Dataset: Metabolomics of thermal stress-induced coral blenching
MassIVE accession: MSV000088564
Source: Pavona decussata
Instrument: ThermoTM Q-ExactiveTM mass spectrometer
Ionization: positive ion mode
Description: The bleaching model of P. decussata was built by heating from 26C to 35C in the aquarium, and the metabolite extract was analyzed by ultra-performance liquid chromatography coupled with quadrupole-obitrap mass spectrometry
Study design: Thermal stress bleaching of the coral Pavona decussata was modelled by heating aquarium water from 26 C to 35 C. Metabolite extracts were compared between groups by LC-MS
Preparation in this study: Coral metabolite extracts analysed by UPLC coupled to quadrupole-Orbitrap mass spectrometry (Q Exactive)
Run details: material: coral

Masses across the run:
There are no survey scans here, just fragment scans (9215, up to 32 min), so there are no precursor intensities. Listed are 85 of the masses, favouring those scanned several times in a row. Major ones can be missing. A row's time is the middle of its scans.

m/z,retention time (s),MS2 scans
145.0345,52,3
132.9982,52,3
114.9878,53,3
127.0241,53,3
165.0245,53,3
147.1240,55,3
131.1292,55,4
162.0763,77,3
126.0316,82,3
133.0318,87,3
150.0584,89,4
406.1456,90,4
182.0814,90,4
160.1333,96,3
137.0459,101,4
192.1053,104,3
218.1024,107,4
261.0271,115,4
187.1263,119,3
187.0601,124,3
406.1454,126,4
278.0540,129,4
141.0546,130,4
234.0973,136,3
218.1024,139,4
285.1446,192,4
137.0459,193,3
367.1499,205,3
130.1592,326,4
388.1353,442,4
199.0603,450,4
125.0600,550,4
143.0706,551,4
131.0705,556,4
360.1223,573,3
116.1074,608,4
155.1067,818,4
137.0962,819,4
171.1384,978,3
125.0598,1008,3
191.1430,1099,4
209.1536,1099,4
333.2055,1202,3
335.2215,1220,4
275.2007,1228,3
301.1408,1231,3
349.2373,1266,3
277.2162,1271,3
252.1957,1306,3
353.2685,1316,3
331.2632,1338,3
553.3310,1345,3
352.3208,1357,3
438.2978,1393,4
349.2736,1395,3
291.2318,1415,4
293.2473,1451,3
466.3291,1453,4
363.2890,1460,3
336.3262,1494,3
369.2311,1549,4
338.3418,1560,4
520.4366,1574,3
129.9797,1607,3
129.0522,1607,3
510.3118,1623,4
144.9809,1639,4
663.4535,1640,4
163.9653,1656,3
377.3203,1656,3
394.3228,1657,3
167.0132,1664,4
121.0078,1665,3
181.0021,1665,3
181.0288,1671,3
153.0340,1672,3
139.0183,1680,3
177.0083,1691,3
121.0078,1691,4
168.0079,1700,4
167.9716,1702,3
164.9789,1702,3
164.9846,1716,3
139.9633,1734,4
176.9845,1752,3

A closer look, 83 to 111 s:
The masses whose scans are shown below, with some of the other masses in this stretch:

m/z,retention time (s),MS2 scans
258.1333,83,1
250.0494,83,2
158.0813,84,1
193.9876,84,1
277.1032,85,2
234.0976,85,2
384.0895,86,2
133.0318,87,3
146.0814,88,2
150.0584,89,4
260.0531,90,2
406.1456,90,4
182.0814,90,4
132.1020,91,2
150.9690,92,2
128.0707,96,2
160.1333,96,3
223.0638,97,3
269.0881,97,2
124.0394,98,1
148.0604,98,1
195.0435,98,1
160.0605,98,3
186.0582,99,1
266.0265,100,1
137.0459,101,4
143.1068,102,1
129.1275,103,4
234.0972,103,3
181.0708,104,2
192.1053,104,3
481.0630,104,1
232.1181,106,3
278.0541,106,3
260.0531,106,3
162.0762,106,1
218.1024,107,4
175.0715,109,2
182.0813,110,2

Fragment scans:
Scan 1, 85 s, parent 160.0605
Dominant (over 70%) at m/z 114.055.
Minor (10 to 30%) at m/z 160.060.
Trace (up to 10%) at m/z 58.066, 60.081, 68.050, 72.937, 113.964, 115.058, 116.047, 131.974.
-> Likely formula C6H9NO4 ([M+H]+, ion C6H10NO4+). Class: Carboxylic acids and derivatives.
Structure candidates for C6H9NO4 [M+H]+, most likely first: O=C(O)C1CCC(C(=O)O)N1 (0.35) | CC1(C(=O)O)CC(C(=O)O)N1 (in silico) (0.07) | other (0.58)
Fragment ions: 160.060 C6H10NO4+ precursor | 114.055 C5H8NO2+ (CH2O2 lost) | 68.050 C4H6N+ (C2H4O4 lost) | 60.081 C3H10N+ (C3O4 lost)

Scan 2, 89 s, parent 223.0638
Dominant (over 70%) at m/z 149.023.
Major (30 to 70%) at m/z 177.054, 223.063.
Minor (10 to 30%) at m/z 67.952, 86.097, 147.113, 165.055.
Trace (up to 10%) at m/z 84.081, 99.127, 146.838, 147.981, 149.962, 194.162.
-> Low-mass fragments fit 84.081 C5H10N+.

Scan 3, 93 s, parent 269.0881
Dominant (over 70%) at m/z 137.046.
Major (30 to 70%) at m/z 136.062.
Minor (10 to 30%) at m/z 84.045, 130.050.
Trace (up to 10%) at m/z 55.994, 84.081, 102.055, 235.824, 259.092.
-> Likely formula C10H12N4O5 ([M+H]+, ion C10H13N4O5+).
Fragment ions: 137.046 C5H5N4O+ (C5H8O4 lost) | 136.062 C4H10NO4+ (C6H3N3O lost) | 130.050 C5H8NO3+ (C5H5N3O2 lost) | 102.055 C4H8NO2+ (C6H5N3O3 lost) | 84.045 C4H6NO+ (C6H7N3O4 lost)

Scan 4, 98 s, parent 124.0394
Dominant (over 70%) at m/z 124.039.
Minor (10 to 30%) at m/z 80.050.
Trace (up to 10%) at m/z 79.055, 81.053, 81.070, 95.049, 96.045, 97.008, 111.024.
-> [M+H]+ of C6H5NO2; best candidate, uncertain: nicotinic acid, O=C(O)c1cccnc1.

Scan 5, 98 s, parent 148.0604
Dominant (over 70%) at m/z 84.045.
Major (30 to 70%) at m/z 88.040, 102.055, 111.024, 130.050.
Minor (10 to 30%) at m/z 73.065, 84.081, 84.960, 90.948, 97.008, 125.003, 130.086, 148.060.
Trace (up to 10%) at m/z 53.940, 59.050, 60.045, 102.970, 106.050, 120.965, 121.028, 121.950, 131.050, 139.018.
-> Likely formula C5H9NO4 ([M+H]+, ion C5H10NO4+).
Structure candidates for C5H9NO4 [M+H]+, most likely first: glutamic acid, NC(CCC(=O)O)C(=O)O (0.46) | N-acetylserine, CC(=O)NC(CO)C(=O)O (0.08) | other (0.46)
Fragment ions: 148.060 C5H10NO4+ precursor | 130.050 C5H8NO3+ (H2O lost) | 106.050 C3H8NO3+ (C2H2O lost) | 102.055 C4H8NO2+ (CH2O2 lost) | 88.040 C3H6NO2+ (C2H4O2 lost) | 84.045 C4H6NO+ (CH2O2 + H2O lost) | 73.065 C4H9O+ (CHNO3 lost) | 60.045 C2H6NO+ (C3H4O3 lost) | 59.050 C3H7O+ (C2H3NO3 lost)

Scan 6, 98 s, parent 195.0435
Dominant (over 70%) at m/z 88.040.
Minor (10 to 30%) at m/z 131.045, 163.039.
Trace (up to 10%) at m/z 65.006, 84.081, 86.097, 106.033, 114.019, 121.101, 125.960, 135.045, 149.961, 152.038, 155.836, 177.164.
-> Likely formula C5H10N2O4S ([M+H]+, ion C5H11N2O4S+). Class: Carboxylic acids and derivatives.
Structure candidates for C5H10N2O4S [M+H]+, most likely first: C[S+]([O-])CC(NC(N)=O)C(=O)O (in silico) (0.23) | other (0.77)
Fragment ions: 152.038 C4H10NO3S+ (HNCO lost) | 131.045 C4H7N2O3+ (CH4OS lost) | 114.019 C4H4NO3+ | 106.033 C3H8NOS+ (C2H3NO3 lost) | 88.040 C3H6NO2+ (C2H5NO2S lost)

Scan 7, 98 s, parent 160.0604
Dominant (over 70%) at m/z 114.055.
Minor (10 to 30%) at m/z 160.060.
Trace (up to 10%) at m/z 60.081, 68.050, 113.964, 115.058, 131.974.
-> Likely formula C6H9NO4 ([M+H]+, ion C6H10NO4+). Class: Carboxylic acids and derivatives.
Structure candidates for C6H9NO4 [M+H]+, most likely first: O=C(O)C1CCC(C(=O)O)N1 (0.35) | CC1(C(=O)O)CC(C(=O)O)N1 (in silico) (0.07) | other (0.58)
Fragment ions: 160.060 C6H10NO4+ precursor | 114.055 C5H8NO2+ (CH2O2 lost) | 68.050 C4H6N+ (C2H4O4 lost)

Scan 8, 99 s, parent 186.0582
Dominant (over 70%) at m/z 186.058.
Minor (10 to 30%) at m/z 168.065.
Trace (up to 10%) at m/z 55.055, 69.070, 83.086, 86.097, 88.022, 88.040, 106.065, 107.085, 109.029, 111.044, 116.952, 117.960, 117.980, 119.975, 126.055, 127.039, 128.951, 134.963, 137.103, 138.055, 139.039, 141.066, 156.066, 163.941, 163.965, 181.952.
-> Precursor loses CH4S to 138.055. Low-mass fragments fit 138.055 C7H8NO2+, 126.055 C6H8NO2+, 111.044 C6H7O2+, 109.029 C6H5O2+, 107.085 C8H11+, 106.065 C7H8N+, 88.040 C3H6NO2+, 83.086 C6H11+, 69.070 C5H9+, 55.055 C4H7+.

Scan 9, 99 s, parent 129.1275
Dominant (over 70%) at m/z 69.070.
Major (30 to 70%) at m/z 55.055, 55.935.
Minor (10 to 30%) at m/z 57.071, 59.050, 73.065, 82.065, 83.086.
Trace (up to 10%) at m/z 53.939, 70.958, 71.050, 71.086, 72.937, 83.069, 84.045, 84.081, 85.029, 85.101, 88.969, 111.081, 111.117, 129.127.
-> Likely formula C8H16O ([M+H]+, ion C8H17O+).
Structure candidates for C8H16O [M+H]+, most likely first: 1-Octen-3-ol, C=CC(O)CCCCC (0.35) | 2,5-dimethylhexanal, CC(C)CCC(C)C=O (0.04) | 5-Methylheptan-2-one, CCC(C)CCC(C)=O (0.03) | other (0.58)
Fragment ions: 129.127 C8H17O+ precursor | 111.117 C8H15+ (H2O lost) | 83.086 C6H11+ (C2H6O lost) | 73.065 C4H9O+ (C4H8 lost) | 71.086 C5H11+ (C3H6O lost) | 71.050 C4H7O+ (C4H10 lost) | 69.070 C5H9+ (C3H8O lost) | 59.050 C3H7O+ (C5H10 lost) | 57.071 C4H9+ (C4H8O lost) | 55.055 C4H7+ (C4H10O lost)

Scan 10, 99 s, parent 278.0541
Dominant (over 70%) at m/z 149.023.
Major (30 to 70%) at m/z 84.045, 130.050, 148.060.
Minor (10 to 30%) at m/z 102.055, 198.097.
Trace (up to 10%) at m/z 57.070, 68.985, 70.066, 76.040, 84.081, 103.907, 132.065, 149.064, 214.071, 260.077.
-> Precursor loses SO3 to 198.097. Low-mass fragments fit 130.050 C5H8NO3+, 102.055 C4H8NO2+, 84.081 C5H10N+, 84.045 C4H6NO+, 76.040 C2H6NO2+, 70.066 C4H8N+, 57.070 C4H9+. Commonly read as 84.045 (glutamate or glutamine fragment), though other structures fit.

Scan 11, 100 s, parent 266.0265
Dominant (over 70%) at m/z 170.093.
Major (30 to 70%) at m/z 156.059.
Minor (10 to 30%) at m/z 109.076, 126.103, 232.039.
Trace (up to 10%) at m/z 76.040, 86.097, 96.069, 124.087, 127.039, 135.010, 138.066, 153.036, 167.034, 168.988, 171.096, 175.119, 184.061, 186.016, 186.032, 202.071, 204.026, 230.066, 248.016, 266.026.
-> Precursor loses H2S to 232.039. Low-mass fragments fit 127.039 C6H7O3+, 76.040 C2H6NO2+.

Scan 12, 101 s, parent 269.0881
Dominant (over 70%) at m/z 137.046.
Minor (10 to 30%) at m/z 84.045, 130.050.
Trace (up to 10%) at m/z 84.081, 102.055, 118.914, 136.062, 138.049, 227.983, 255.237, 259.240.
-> Likely formula C10H12N4O5 ([M+H]+, ion C10H13N4O5+).
Fragment ions: 137.046 C5H5N4O+ (C5H8O4 lost) | 130.050 C5H8NO3+ (C5H5N3O2 lost) | 102.055 C4H8NO2+ (C6H5N3O3 lost) | 84.045 C4H6NO+ (C6H7N3O4 lost)

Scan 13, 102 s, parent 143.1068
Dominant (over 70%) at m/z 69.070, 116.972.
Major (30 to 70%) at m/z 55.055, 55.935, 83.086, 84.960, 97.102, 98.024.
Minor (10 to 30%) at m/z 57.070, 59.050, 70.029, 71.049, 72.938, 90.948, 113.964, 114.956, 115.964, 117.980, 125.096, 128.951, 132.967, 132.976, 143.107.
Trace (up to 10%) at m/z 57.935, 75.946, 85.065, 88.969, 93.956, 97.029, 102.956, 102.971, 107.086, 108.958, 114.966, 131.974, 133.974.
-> Likely formula C8H14O2 ([M+H]+, ion C8H15O2+). Some main peaks are unassigned, so the spectrum may be mixed.

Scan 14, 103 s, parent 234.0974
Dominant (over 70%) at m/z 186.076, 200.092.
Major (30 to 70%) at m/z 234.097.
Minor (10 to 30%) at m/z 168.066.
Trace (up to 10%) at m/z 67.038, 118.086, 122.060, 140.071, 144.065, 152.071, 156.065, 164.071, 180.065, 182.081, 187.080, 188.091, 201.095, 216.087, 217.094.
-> Likely formula C9H15NO6 ([M+H]+, ion C9H16NO6+).
Fragment ions: 234.097 C9H16NO6+ precursor | 186.076 C8H12NO4+ (CH4O2 lost) | 168.066 C8H10NO3+ | 140.071 C7H10NO2+ (C2H6O4 lost)

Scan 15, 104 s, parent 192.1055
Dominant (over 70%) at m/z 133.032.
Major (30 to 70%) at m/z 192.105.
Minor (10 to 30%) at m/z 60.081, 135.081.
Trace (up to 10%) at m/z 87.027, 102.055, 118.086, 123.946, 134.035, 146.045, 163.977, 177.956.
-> The ion is C8H18NO2S+.
Structure candidates for C8H18NO2S [M]+, most likely first: [(1S)-1-carboxy-3-methylsulfanylpropyl]-trimethylazanium, CSCCC(C(=O)O)[N+](C)(C)C (0.48) | other (0.52)
Fragment ions: 192.105 C8H18NO2S+ precursor | 133.032 C5H9O2S+ (C3H9N lost) | 102.055 C4H8NO2+ (C4H10S lost) | 87.027 C4H7S+ (C4H11NO2 lost) | 60.081 C3H10N+ (C5H8O2S lost)

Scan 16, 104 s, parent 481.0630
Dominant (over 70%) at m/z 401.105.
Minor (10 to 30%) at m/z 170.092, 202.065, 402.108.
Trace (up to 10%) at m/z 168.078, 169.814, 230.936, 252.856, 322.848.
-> Low-mass fragments fit 170.092 C7H12N3O2+, 168.078 C7H10N3O2+.

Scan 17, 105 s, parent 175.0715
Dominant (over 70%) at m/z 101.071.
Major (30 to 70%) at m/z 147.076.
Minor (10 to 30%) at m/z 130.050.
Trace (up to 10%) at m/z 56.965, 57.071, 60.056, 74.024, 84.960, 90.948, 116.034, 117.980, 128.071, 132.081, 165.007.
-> The ion is C6H11N2O4+. Class: Carboxylic acids and derivatives.
Structure candidates for C6H10N2O4 [M+H]+, most likely first: 2,3-dihydroxypiperazine-1,4-dicarbaldehyde, O=CN1CCN(C=O)C(O)C1O (0.05) | 2-[(2-formamidoacetyl)amino]propanoic acid, CC(NC(=O)CNC=O)C(=O)O (in silico) (0.05) | other (0.90)
Fragment ions: 147.076 C5H11N2O3+ (CO lost) | 130.050 C5H8NO3+ (CH3NO lost) | 116.034 C4H6NO3+ (C2H5NO lost) | 101.071 C4H9N2O+ (C2H2O3 lost)

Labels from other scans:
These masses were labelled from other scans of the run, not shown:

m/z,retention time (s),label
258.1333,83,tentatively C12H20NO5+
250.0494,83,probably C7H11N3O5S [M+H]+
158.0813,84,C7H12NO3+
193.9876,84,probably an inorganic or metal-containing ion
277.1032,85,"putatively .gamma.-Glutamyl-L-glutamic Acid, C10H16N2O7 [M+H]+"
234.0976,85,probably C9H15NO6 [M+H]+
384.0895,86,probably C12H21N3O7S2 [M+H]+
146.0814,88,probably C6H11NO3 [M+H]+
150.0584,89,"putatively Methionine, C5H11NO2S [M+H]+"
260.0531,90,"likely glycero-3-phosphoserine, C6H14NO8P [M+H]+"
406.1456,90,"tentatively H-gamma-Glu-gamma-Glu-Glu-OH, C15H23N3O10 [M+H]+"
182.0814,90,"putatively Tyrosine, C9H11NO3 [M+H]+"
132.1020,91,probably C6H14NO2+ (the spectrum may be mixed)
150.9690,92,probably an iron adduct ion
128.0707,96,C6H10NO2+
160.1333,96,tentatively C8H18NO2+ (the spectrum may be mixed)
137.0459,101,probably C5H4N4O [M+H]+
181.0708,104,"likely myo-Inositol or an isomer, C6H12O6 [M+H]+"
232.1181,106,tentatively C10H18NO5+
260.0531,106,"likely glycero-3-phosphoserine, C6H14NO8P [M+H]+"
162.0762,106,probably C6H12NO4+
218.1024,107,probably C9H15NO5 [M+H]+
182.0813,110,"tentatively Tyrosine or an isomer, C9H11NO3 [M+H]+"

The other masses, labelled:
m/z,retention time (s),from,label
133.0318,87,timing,probably [M+H-NH3]+ of the molecule that gives 150.0584 (putatively Methionine)
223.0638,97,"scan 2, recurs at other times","unknown (perhaps background, or a peak's tail)"
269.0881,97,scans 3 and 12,probably C10H12N4O5 [M+H]+
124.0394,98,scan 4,"tentatively nicotinic acid, C6H5NO2 [M+H]+"
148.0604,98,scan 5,probably C5H9NO4 [M+H]+
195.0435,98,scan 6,probably C5H10N2O4S [M+H]+
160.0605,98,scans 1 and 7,probably C6H9NO4 [M+H]+
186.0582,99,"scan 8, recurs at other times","unknown (perhaps background, or a peak's tail)"
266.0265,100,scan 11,unknown
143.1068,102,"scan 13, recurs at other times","probably C8H14O2 [M+H]+ (the spectrum may be mixed) (perhaps background, or a peak's tail)"
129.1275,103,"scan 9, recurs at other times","probably C8H16O [M+H]+ (perhaps background, or a peak's tail)"
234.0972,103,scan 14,probably C9H15NO6 [M+H]+
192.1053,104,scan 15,C8H18NO2S+
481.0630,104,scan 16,unknown
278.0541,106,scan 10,unknown
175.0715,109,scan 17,C6H11N2O4+

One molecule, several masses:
- At 89 s, 2 masses probably come from one molecule, putatively Methionine (C5H11NO2S): 150.0584 [M+H]+ and 133.0318 [M+H-NH3]+.